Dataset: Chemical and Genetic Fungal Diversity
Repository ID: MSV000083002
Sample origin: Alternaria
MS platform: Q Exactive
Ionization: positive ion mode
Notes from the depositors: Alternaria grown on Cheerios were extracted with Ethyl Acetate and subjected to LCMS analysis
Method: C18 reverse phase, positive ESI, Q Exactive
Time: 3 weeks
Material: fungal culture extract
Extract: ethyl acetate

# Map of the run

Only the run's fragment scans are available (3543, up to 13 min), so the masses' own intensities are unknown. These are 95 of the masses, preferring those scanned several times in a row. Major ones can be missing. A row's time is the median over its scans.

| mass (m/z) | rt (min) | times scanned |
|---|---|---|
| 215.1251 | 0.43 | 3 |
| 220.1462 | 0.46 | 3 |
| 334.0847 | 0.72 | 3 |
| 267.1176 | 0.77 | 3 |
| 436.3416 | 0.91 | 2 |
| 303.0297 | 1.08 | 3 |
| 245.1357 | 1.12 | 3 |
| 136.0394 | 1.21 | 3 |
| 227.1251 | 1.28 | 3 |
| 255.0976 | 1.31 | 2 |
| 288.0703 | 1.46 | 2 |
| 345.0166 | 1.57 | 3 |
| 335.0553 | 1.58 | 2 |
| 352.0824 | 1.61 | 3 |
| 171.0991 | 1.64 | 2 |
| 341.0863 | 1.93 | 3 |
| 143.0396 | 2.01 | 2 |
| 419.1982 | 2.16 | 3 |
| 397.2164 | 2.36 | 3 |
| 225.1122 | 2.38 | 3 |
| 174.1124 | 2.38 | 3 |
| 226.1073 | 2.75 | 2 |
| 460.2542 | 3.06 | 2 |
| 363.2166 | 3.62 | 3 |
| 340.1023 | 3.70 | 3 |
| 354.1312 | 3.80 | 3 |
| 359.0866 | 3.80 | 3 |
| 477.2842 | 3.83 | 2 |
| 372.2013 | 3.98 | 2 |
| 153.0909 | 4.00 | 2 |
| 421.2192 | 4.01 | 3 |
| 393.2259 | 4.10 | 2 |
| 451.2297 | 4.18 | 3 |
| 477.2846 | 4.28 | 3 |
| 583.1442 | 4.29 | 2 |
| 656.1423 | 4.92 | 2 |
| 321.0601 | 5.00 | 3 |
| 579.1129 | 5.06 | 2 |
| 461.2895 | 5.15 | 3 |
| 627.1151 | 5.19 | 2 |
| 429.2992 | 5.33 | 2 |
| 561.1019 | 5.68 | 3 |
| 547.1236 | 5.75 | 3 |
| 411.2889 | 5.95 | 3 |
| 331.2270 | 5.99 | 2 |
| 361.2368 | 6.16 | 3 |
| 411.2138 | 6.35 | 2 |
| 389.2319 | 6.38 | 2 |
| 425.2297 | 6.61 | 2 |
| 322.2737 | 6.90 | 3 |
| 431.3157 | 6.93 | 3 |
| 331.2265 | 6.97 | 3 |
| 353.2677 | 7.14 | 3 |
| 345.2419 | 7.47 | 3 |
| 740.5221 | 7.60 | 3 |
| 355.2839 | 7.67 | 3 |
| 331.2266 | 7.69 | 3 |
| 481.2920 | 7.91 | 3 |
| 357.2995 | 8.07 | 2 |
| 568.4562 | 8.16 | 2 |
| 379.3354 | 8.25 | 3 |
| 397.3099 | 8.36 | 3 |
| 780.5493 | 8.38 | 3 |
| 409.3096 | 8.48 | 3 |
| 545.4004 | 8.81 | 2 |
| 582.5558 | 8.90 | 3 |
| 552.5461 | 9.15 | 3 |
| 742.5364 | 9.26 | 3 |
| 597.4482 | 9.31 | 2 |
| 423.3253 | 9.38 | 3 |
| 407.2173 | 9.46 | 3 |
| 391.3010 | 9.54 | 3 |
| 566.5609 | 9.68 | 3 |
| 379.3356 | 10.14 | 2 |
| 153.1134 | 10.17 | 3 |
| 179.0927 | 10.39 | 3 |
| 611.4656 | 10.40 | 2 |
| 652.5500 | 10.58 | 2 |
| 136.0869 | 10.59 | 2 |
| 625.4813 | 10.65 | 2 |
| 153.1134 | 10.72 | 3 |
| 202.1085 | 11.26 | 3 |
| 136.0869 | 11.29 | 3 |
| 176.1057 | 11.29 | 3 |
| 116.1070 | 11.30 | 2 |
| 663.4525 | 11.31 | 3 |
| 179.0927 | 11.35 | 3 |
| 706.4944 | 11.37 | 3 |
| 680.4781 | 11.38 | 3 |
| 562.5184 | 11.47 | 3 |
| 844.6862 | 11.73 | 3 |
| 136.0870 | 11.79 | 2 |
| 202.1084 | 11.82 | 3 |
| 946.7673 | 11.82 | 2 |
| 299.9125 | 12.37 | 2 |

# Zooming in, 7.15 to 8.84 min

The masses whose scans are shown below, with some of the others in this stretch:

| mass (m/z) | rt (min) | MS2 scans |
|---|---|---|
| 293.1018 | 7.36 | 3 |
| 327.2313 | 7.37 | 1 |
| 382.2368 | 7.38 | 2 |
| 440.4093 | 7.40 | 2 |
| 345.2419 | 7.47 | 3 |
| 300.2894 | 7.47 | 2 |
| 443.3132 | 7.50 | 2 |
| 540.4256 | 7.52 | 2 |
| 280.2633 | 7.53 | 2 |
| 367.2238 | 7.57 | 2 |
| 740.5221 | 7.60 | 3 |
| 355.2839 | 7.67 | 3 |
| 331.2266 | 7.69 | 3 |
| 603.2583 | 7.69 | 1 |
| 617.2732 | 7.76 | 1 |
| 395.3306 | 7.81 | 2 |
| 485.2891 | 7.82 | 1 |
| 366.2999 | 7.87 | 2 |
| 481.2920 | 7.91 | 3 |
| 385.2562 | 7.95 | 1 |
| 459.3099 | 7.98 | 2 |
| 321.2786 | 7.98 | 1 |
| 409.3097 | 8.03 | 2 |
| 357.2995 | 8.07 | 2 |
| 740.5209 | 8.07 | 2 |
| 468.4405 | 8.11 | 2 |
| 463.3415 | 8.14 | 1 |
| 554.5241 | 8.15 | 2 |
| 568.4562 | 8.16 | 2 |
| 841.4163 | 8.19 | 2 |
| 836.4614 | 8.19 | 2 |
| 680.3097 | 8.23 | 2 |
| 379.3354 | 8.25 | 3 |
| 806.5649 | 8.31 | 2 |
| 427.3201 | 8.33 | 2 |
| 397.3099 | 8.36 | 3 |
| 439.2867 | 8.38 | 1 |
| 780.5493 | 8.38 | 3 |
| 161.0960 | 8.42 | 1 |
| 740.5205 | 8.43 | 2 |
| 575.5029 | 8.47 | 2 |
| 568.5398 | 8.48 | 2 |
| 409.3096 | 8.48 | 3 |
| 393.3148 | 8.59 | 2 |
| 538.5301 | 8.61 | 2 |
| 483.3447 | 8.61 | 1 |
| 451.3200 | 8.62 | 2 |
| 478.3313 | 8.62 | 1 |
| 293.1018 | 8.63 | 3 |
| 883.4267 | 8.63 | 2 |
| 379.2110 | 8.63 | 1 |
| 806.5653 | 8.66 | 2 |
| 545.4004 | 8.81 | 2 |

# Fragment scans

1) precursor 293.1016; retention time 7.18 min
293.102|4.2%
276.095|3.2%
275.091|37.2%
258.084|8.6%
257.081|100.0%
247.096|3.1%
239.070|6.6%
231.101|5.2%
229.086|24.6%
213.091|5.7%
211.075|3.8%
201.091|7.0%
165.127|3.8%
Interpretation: Level 2: Altenuene | C15H16O6 | [M+H]+ | C1(O)CC2(C)OC(=O)c3c(O)cc(OC)cc3C2=CC1O. (Benzopyrans).
Peaks:
  m/z 293.102 precursor
  m/z 275.091 C15H15O5+ loss of H2O
  m/z 257.081 C15H13O4+ loss of 2 H2O
  m/z 239.070 C15H11O3+ loss of 3 H2O
  m/z 231.101 C14H15O3+ loss of CH2O3
  m/z 229.086 C14H13O3+ loss of CH2O2 + H2O
  m/z 213.091 C14H13O2+ loss of CH4O4
  m/z 211.075 C14H11O2+
  m/z 201.091 C13H13O2+ loss of C2H4O4

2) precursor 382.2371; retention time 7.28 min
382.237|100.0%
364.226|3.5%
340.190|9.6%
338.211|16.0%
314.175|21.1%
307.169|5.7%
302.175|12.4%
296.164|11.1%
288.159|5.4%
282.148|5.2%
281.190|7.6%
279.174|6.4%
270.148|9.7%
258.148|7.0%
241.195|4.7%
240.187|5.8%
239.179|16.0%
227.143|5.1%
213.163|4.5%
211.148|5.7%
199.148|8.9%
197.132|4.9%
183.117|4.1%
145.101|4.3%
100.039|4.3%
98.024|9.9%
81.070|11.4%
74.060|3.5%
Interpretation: Ion formula C24H32NO3+; adduct and structure open. Estimated probability 1.00.
Peaks:
  m/z 382.237 precursor
  m/z 364.226 C24H30NO2+ loss of H2O
  m/z 340.190 C21H26NO3+ loss of C3H6
  m/z 338.211 C22H28NO2+ loss of C2H4O
  m/z 314.175 C19H24NO3+ loss of C5H8
  m/z 307.169 C21H23O2+ loss of C3H9NO
  m/z 302.175 C18H24NO3+ loss of C6H8
  m/z 296.164 C19H22NO2+ loss of C5H10O
  m/z 288.159 C17H22NO3+ loss of C7H10
  m/z 282.148 C18H20NO2+
  m/z 281.190 C20H25O+
  m/z 279.174 C20H23O+
  m/z 270.148 C17H20NO2+
  m/z 258.148 C16H20NO2+
  m/z 241.195 C18H25+
  m/z 240.187 C18H24+•
  m/z 239.179 C18H23+
  m/z 227.143 C16H19O+
  m/z 213.163 C16H21+
  m/z 211.148 C16H19+
  m/z 199.148 C15H19+
  m/z 197.132 C15H17+
  m/z 183.117 C14H15+
  m/z 145.101 C11H13+
  m/z 100.039 C4H6NO2+
  m/z 98.024 C4H4NO2+
  m/z 81.070 C6H9+
  m/z 74.060 C3H8NO+

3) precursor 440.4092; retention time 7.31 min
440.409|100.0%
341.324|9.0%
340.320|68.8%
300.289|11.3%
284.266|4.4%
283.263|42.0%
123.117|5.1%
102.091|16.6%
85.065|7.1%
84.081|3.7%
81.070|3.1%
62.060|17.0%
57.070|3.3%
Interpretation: Likely formula C27H53NO3 ([M+H]+, ion C27H54NO3+). Estimated probability 0.98. Class: Fatty Acyls.
Peaks:
  m/z 440.409 precursor
  m/z 340.320 C21H42NO2+
  m/z 300.289 C18H38NO2+
  m/z 283.263 C18H35O2+
  m/z 123.117 C9H15+
  m/z 102.091 C5H12NO+
  m/z 85.065 C5H9O+
  m/z 84.081 C5H10N+
  m/z 81.070 C6H9+
  m/z 62.060 C2H8NO+
  m/z 57.070 C4H9+
Structure candidates for C27H53NO3 [M+H]+, most likely first:
  CCCCCCCCCCCCCCCC(=O)OCCN1C(C)(C)CC(O)CC1(C)C (in silico) (20%)
  something else (80%)

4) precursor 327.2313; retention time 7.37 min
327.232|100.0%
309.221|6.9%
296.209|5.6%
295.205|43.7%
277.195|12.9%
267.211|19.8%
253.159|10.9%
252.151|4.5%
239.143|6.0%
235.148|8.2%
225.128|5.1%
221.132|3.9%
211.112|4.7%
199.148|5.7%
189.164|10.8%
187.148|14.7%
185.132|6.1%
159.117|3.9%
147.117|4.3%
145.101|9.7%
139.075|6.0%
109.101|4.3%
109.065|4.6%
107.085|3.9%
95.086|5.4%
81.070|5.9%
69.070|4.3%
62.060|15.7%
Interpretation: Ion formula C22H31O2+; adduct and structure open. Estimated probability 1.00.
Peaks:
  m/z 327.232 precursor
  m/z 309.221 C22H29O+ loss of H2O
  m/z 295.205 C21H27O+ loss of CH4O
  m/z 277.195 C21H25+
  m/z 267.211 C20H27+ loss of C2H4O2
  m/z 253.159 C18H21O+ loss of C4H10O
  m/z 252.151 C18H20O+•
  m/z 239.143 C17H19O+ loss of C5H12O
  m/z 225.128 C16H17O+
  m/z 211.112 C15H15O+
  m/z 199.148 C15H19+
  m/z 189.164 C14H21+
  m/z 187.148 C14H19+
  m/z 185.132 C14H17+
  m/z 159.117 C12H15+
  m/z 147.117 C11H15+
  m/z 145.101 C11H13+
  m/z 139.075 C8H11O2+
  m/z 109.101 C8H13+
  m/z 109.065 C7H9O+
  m/z 107.085 C8H11+
  m/z 95.086 C7H11+
  m/z 81.070 C6H9+
  m/z 69.070 C5H9+

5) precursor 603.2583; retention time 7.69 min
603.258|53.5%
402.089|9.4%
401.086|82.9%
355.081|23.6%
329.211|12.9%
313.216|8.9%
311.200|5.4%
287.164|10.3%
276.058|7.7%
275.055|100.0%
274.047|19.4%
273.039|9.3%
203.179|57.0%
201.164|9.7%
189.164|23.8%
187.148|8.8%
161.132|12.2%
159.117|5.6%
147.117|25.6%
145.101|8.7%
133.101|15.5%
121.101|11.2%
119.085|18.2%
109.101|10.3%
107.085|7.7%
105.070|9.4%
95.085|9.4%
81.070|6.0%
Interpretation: C35H39O9+ fits the precursor's mass; [M+H]+ of C35H38O9. Structure not assigned.
Peaks:
  m/z 603.258 precursor
  m/z 401.086 C20H17O9+
  m/z 355.081 C19H15O7+
  m/z 329.211 C21H29O3+
  m/z 313.216 C21H29O2+
  m/z 311.200 C21H27O2+
  m/z 287.164 C18H23O3+
  m/z 275.055 C14H11O6+
  m/z 274.047 C14H10O6+•
  m/z 273.039 C14H9O6+
  m/z 203.179 C15H23+
  m/z 201.164 C15H21+
  m/z 189.164 C14H21+
  m/z 187.148 C14H19+
  m/z 161.132 C12H17+
  m/z 159.117 C12H15+
  m/z 147.117 C11H15+
  m/z 145.101 C11H13+
  m/z 133.101 C10H13+
  m/z 119.085 C9H11+
  m/z 109.101 C8H13+
  m/z 107.085 C8H11+
  m/z 105.070 C8H9+
  m/z 95.085 C7H11+
  m/z 81.070 C6H9+

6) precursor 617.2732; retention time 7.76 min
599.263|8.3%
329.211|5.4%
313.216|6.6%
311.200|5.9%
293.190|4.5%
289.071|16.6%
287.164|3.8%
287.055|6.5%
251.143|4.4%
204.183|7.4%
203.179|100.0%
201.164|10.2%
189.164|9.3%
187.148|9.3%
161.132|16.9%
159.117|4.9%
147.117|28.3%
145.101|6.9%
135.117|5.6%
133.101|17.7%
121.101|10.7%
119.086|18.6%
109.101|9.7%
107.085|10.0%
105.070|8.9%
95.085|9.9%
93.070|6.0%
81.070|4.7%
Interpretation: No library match. Tentative formulas, best first: C36H41O9+, score 0.83. Top candidate: [M+H]+ of C36H40O9. Under C36H41O9+: fragment formulas: 599.263 C36H39O8+, 329.211 C21H29O3+, 313.216 C21H29O2+, 311.200 C21H27O2+, 293.190 C21H25O+, 289.071 C15H13O6+, 287.055 C15H11O6+, 251.143 C18H19O+, 203.179 C15H23+, 201.164 C15H21+, 189.164 C14H21+, 187.148 C14H19+, 161.132 C12H17+, 159.117 C12H15+, 147.117 C11H15+, 145.101 C11H13+, 135.117 C10H15+, 133.101 C10H13+, 119.086 C9H11+, 109.101 C8H13+, 107.085 C8H11+, 105.070 C8H9+, 95.085 C7H11+, 93.070 C7H9+, 81.070 C6H9+.

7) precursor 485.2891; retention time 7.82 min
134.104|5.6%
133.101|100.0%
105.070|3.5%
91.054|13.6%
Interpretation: [M+H]+ of C29H40O6; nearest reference CCCc1ccc(C2OC(C(O)CO)C3OC(c4ccc(CCC)cc4)OC(CCC)C3O2)cc1, or a close isomer. (Benzenoids / Benzene and substituted derivatives).
Peaks:
  m/z 133.101 C10H13+
  m/z 105.070 C8H9+
  m/z 91.054 C7H7+

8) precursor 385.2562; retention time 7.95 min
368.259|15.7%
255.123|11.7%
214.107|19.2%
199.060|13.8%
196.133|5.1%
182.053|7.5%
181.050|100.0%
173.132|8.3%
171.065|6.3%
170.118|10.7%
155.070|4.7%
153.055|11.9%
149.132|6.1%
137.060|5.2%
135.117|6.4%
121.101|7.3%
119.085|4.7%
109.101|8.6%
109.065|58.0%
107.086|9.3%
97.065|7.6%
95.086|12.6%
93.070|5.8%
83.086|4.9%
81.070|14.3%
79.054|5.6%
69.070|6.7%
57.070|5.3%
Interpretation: Best ion formula, uncertain: C21H37O6+. Estimated probability 0.63.
Peaks:
  m/z 255.123 C13H19O5+
  m/z 199.060 C9H11O5+
  m/z 181.050 C9H9O4+
  m/z 173.132 C13H17+
  m/z 171.065 C8H11O4+
  m/z 155.070 C8H11O3+
  m/z 153.055 C8H9O3+
  m/z 149.132 C11H17+
  m/z 137.060 C8H9O2+
  m/z 135.117 C10H15+
  m/z 119.085 C9H11+
  m/z 109.101 C8H13+
  m/z 109.065 C7H9O+
  m/z 107.086 C8H11+
  m/z 97.065 C6H9O+
  m/z 95.086 C7H11+
  m/z 93.070 C7H9+
  m/z 83.086 C6H11+
  m/z 81.070 C6H9+
  m/z 79.054 C6H7+
  m/z 69.070 C5H9+
  m/z 57.070 C4H9+

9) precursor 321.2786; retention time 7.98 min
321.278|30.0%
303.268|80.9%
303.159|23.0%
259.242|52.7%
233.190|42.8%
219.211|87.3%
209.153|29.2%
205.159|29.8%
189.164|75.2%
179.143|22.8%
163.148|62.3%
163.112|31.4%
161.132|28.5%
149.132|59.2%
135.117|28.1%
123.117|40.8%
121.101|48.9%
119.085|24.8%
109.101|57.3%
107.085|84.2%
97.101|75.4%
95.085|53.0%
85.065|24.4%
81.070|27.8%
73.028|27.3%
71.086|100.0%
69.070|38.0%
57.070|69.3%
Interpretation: Ion formula C21H37O2+; adduct and structure open. Estimated probability 0.99.
Peaks:
  m/z 321.278 precursor
  m/z 303.268 C21H35O+ loss of H2O
  m/z 259.242 C19H31+ loss of C2H6O2
  m/z 233.190 C16H25O+ loss of C5H12O
  m/z 219.211 C16H27+
  m/z 209.153 C13H21O2+
  m/z 205.159 C14H21O+
  m/z 189.164 C14H21+
  m/z 179.143 C12H19O+
  m/z 163.148 C12H19+
  m/z 163.112 C11H15O+
  m/z 161.132 C12H17+
  m/z 149.132 C11H17+
  m/z 135.117 C10H15+
  m/z 123.117 C9H15+
  m/z 119.085 C9H11+
  m/z 109.101 C8H13+
  m/z 107.085 C8H11+
  m/z 97.101 C7H13+
  m/z 95.085 C7H11+
  m/z 85.065 C5H9O+
  m/z 81.070 C6H9+
  m/z 73.028 C3H5O2+
  m/z 71.086 C5H11+
  m/z 69.070 C5H9+
  m/z 57.070 C4H9+

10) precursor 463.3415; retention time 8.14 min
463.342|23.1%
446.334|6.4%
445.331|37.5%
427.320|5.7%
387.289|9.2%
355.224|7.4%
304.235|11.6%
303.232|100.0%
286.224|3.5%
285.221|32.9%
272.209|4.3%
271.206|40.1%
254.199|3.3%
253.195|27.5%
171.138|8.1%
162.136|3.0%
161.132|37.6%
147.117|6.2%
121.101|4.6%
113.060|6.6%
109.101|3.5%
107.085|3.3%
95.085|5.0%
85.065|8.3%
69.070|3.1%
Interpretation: Ion formula C28H47O5+; adduct and structure open. Estimated probability 1.00.
Peaks:
  m/z 463.342 precursor
  m/z 445.331 C28H45O4+ loss of H2O
  m/z 427.320 C28H43O3+ loss of 2 H2O
  m/z 387.289 C25H39O3+ loss of C3H8O2
  m/z 303.232 C20H31O2+
  m/z 285.221 C20H29O+
  m/z 271.206 C19H27O+
  m/z 253.195 C19H25+
  m/z 171.138 C10H19O2+
  m/z 161.132 C12H17+
  m/z 147.117 C11H15+
  m/z 113.060 C6H9O2+
  m/z 95.085 C7H11+
  m/z 85.065 C5H9O+

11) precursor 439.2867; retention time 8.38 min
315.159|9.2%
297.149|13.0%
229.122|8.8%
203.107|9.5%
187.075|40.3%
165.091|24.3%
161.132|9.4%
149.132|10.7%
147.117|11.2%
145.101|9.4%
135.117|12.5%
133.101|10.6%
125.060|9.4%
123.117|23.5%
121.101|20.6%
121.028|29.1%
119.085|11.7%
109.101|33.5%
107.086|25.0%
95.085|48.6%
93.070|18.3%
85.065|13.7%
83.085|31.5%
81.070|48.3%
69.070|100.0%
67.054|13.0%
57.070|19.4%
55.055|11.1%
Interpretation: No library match. Tentative formulas, best first: C25H43O4S+, score 0.65. Under C25H43O4S+: assigned ions: 229.122 C15H17O2+, 203.107 C13H15O2+, 187.075 C12H11O2+, 165.091 C10H13O2+, 161.132 C12H17+, 149.132 C11H17+, 147.117 C11H15+, 145.101 C11H13+, 135.117 C10H15+, 133.101 C10H13+, 125.060 C7H9O2+, 123.117 C9H15+, 121.028 C7H5O2+, 119.085 C9H11+, 109.101 C8H13+, 107.086 C8H11+, 95.085 C7H11+, 93.070 C7H9+, 85.065 C5H9O+, 83.085 C6H11+, 81.070 C6H9+, 69.070 C5H9+, 67.054 C5H7+, 57.070 C4H9+, 55.055 C4H7+.

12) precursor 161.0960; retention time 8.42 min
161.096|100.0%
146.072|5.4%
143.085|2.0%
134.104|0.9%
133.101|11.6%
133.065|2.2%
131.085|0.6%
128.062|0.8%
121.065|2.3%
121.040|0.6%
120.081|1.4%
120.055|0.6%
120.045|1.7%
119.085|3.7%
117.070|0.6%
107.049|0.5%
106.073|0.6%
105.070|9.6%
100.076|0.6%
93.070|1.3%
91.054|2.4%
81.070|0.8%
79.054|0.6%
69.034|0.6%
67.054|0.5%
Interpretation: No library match. Tentative formulas, best first: C11H13O+, score 0.95. Under C11H13O+: assigned ions: 143.085 C11H11+, 133.101 C10H13+, 133.065 C9H9O+, 131.085 C10H11+, 121.065 C8H9O+, 119.085 C9H11+, 117.070 C9H9+, 107.049 C7H7O+, 105.070 C8H9+, 93.070 C7H9+, 91.054 C7H7+, 81.070 C6H9+, 79.054 C6H7+, 69.034 C4H5O+, 67.054 C5H7+. Losses from the precursor: H2O to 143.085, CO to 133.101, C2H4 to 133.065, C2H2O to 119.085.

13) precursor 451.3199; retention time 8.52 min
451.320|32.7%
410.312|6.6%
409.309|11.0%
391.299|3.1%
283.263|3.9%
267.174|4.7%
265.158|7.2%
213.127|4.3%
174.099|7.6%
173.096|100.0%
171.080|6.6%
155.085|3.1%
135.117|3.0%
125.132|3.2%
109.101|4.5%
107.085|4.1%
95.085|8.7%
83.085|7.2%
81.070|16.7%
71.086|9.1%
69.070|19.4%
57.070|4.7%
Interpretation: Ion formula C30H43O3+; adduct and structure open. Estimated probability 0.93. Class: Steroids and steroid derivatives.
Peaks:
  m/z 451.320 precursor
  m/z 409.309 C28H41O2+ loss of C2H2O
  m/z 267.174 C19H23O+
  m/z 265.158 C19H21O+
  m/z 213.127 C15H17O+
  m/z 173.096 C12H13O+
  m/z 171.080 C12H11O+
  m/z 109.101 C8H13+
  m/z 107.085 C8H11+
  m/z 95.085 C7H11+
  m/z 83.085 C6H11+
  m/z 81.070 C6H9+
  m/z 71.086 C5H11+
  m/z 69.070 C5H9+
  m/z 57.070 C4H9+

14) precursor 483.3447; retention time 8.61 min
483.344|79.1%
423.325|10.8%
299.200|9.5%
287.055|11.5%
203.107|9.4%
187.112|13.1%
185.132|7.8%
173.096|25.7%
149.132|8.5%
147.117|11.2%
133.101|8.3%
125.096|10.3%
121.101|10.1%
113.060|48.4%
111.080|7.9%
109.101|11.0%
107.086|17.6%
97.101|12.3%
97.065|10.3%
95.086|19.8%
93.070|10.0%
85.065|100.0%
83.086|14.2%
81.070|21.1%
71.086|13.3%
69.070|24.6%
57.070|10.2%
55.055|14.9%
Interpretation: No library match. Tentative formulas, best first: C31H47O4+, score 0.71; C29H48NaO4+, score 0.15. Top candidate: [M+H]+ of C31H46O4. Under C31H47O4+: assigned ions: 423.325 C29H43O2+, 299.200 C20H27O2+, 203.107 C13H15O2+, 187.112 C13H15O+, 185.132 C14H17+, 173.096 C12H13O+, 149.132 C11H17+, 147.117 C11H15+, 133.101 C10H13+, 125.096 C8H13O+, 113.060 C6H9O2+, 111.080 C7H11O+, 109.101 C8H13+, 107.086 C8H11+, 97.101 C7H13+, 97.065 C6H9O+, 95.086 C7H11+, 93.070 C7H9+, 85.065 C5H9O+, 83.086 C6H11+, 81.070 C6H9+, 71.086 C5H11+, 69.070 C5H9+, 57.070 C4H9+, 55.055 C4H7+.

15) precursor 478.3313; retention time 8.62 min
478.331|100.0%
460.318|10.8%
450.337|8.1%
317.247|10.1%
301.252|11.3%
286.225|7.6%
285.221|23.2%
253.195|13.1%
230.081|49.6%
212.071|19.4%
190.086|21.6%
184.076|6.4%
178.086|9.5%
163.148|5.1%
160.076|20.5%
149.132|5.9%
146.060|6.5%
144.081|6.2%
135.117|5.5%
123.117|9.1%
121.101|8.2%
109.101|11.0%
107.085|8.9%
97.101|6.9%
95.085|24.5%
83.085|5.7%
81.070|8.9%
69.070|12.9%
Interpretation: The ion is best explained as C31H44NO3+.
Peaks:
  m/z 478.331 precursor
  m/z 450.337 C30H44NO2+ loss of CO
  m/z 317.247 C21H33O2+
  m/z 301.252 C21H33O+
  m/z 285.221 C20H29O+
  m/z 253.195 C19H25+
  m/z 230.081 C13H12NO3+
  m/z 212.071 C13H10NO2+
  m/z 190.086 C11H12NO2+
  m/z 184.076 C12H10NO+
  m/z 178.086 C10H12NO2+
  m/z 163.148 C12H19+
  m/z 160.076 C10H10NO+
  m/z 149.132 C11H17+
  m/z 146.060 C9H8NO+
  m/z 144.081 C10H10N+
  m/z 135.117 C10H15+
  m/z 123.117 C9H15+
  m/z 109.101 C8H13+
  m/z 107.085 C8H11+
  m/z 97.101 C7H13+
  m/z 95.085 C7H11+
  m/z 83.085 C6H11+
  m/z 81.070 C6H9+
  m/z 69.070 C5H9+

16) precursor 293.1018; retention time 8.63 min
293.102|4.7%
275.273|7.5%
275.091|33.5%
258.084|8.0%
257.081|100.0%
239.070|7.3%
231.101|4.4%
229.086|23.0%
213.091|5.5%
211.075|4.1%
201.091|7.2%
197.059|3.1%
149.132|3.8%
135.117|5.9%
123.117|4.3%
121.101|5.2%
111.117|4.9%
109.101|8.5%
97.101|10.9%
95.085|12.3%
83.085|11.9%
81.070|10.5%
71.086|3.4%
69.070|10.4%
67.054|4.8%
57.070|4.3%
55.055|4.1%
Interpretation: Formula C15H16O6, ion [M+H]+. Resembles Altenuene (COc1cc(O)c2c(c1)C1=CC(O)C(O)CC1(C)OC2=O) but not peak for peak; possibly an isomer. Belongs to Benzopyrans.
Peaks:
  m/z 293.102 precursor
  m/z 275.091 C15H15O5+ loss of H2O
  m/z 257.081 C15H13O4+ loss of 2 H2O
  m/z 239.070 C15H11O3+ loss of 3 H2O
  m/z 231.101 C14H15O3+ loss of CH2O3
  m/z 229.086 C14H13O3+ loss of CH2O2 + H2O
  m/z 213.091 C14H13O2+ loss of CH4O4
  m/z 211.075 C14H11O2+
  m/z 201.091 C13H13O2+ loss of C2H4O4
  m/z 197.059 C13H9O2+

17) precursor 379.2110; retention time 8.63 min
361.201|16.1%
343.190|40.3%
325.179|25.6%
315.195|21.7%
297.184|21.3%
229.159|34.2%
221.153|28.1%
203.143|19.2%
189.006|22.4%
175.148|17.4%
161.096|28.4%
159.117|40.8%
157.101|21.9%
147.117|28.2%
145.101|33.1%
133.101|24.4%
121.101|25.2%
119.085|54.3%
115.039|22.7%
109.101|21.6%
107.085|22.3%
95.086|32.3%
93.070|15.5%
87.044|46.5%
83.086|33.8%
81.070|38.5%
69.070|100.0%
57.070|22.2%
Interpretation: Ion formula C21H31O6+; adduct and structure open. Estimated probability 0.99.
Peaks:
  m/z 361.201 C21H29O5+ loss of H2O
  m/z 343.190 C21H27O4+ loss of 2 H2O
  m/z 325.179 C21H25O3+ loss of 3 H2O
  m/z 315.195 C20H27O3+ loss of CH2O2 + H2O
  m/z 297.184 C20H25O2+
  m/z 229.159 C16H21O+
  m/z 221.153 C14H21O2+
  m/z 203.143 C14H19O+
  m/z 175.148 C13H19+
  m/z 161.096 C11H13O+
  m/z 159.117 C12H15+
  m/z 157.101 C12H13+
  m/z 147.117 C11H15+
  m/z 145.101 C11H13+
  m/z 133.101 C10H13+
  m/z 119.085 C9H11+
  m/z 115.039 C5H7O3+
  m/z 109.101 C8H13+
  m/z 107.085 C8H11+
  m/z 95.086 C7H11+
  m/z 93.070 C7H9+
  m/z 87.044 C4H7O2+
  m/z 83.086 C6H11+
  m/z 81.070 C6H9+
  m/z 69.070 C5H9+
  m/z 57.070 C4H9+

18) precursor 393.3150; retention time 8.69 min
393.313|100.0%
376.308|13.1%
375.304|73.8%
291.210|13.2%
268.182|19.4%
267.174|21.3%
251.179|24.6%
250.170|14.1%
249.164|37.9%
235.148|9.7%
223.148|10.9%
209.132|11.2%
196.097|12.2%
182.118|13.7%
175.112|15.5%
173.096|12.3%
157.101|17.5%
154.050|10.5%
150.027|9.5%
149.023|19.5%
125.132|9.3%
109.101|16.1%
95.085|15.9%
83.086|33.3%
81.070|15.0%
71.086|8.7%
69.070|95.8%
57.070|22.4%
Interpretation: Ion formula C28H41O+; adduct and structure open. Estimated probability 0.96. Class: Steroids and steroid derivatives.
Peaks:
  m/z 393.313 precursor
  m/z 375.304 C28H39+ loss of H2O
  m/z 291.210 C22H27+
  m/z 268.182 C19H24O+•
  m/z 267.174 C19H23O+
  m/z 251.179 C19H23+
  m/z 249.164 C19H21+
  m/z 235.148 C18H19+
  m/z 223.148 C17H19+
  m/z 209.132 C16H17+
  m/z 175.112 C12H15O+
  m/z 173.096 C12H13O+
  m/z 157.101 C12H13+
  m/z 125.132 C9H17+
  m/z 109.101 C8H13+
  m/z 95.085 C7H11+
  m/z 83.086 C6H11+
  m/z 81.070 C6H9+
  m/z 71.086 C5H11+
  m/z 69.070 C5H9+
  m/z 57.070 C4H9+

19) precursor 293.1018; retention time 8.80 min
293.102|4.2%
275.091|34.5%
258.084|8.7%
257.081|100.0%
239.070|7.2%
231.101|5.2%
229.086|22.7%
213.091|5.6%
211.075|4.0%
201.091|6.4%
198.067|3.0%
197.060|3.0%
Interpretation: Neutral formula C15H16O6 ([M+H]+); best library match Altenuene, SMILES COc1cc(O)c2c(c1)C1=CC(O)C(O)CC1(C)OC2=O. Class: Benzopyrans.
Peaks:
  m/z 293.102 precursor
  m/z 275.091 C15H15O5+ loss of H2O
  m/z 257.081 C15H13O4+ loss of 2 H2O
  m/z 239.070 C15H11O3+ loss of 3 H2O
  m/z 231.101 C14H15O3+ loss of CH2O3
  m/z 229.086 C14H13O3+ loss of CH2O2 + H2O
  m/z 213.091 C14H13O2+ loss of CH4O4
  m/z 211.075 C14H11O2+
  m/z 201.091 C13H13O2+ loss of C2H4O4
  m/z 197.060 C13H9O2+

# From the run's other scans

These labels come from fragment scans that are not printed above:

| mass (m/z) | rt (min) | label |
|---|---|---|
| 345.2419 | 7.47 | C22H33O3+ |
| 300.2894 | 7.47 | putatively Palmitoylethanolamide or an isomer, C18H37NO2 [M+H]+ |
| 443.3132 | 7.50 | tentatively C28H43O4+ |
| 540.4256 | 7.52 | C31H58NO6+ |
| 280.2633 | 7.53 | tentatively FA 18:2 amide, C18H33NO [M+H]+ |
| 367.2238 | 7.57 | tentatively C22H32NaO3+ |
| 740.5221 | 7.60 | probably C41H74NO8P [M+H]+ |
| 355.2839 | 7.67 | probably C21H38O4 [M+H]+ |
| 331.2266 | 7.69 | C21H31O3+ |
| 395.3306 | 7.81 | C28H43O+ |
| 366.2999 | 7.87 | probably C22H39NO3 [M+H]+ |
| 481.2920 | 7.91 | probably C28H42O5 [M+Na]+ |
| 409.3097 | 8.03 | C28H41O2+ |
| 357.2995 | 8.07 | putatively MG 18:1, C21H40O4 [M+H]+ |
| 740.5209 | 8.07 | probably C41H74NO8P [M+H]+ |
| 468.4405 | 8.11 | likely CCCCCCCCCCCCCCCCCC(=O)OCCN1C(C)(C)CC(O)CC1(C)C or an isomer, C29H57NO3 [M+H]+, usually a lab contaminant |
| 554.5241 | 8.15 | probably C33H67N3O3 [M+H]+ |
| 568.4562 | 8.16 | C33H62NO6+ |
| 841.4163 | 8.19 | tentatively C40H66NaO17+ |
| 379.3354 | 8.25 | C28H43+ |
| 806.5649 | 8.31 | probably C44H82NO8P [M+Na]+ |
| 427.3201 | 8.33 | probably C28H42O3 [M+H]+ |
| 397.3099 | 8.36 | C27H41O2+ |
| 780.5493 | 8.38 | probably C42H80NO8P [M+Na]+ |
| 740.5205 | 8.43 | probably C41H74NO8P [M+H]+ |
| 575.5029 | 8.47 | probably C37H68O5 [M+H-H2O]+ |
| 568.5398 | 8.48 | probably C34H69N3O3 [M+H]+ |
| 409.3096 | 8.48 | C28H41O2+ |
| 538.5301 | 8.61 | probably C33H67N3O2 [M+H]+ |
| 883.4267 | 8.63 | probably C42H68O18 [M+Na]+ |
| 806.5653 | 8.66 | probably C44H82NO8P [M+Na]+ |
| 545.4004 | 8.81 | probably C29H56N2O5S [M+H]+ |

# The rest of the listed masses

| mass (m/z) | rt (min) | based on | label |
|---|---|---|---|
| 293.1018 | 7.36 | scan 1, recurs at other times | putatively Altenuene, C15H16O6 [M+H]+ (perhaps background, or a peak's tail) |
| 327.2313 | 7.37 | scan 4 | C22H31O2+ |
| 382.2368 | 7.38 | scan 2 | C24H32NO3+ |
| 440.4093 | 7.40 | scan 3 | probably C27H53NO3 [M+H]+ |
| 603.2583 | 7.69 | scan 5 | probably C35H38O9 [M+H]+ |
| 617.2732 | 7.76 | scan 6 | not assigned |
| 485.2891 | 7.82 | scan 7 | tentatively CCCc1ccc(C2OC(C(O)CO)C3OC(c4ccc(CCC)cc4)OC(CCC)C3O2)cc1 or an isomer, C29H40O6 [M+H]+ |
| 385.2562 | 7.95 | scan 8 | tentatively C21H37O6+ |
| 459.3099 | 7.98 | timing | probably [M+H]+ of the molecule that gives 481.2920 (C28H42O5) |
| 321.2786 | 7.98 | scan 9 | C21H37O2+ |
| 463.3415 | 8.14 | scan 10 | C28H47O5+ |
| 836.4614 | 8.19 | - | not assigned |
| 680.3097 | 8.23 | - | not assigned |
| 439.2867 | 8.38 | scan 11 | not assigned |
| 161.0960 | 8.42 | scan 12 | not assigned |
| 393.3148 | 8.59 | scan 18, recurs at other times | C28H41O+ (perhaps background, or a peak's tail) |
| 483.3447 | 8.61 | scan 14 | not assigned |
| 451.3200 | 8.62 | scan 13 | C30H43O3+ |
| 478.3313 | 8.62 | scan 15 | C31H44NO3+ |
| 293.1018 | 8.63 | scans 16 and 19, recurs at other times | putatively Altenuene, C15H16O6 [M+H]+ (perhaps background, or a peak's tail) |
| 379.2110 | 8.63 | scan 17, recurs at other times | C21H31O6+ (perhaps background, or a peak's tail) |

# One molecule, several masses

- At 7.91 min, 2 masses probably come from one molecule, C28H42O5: 481.2920 [M+Na]+ and 459.3099 [M+H]+.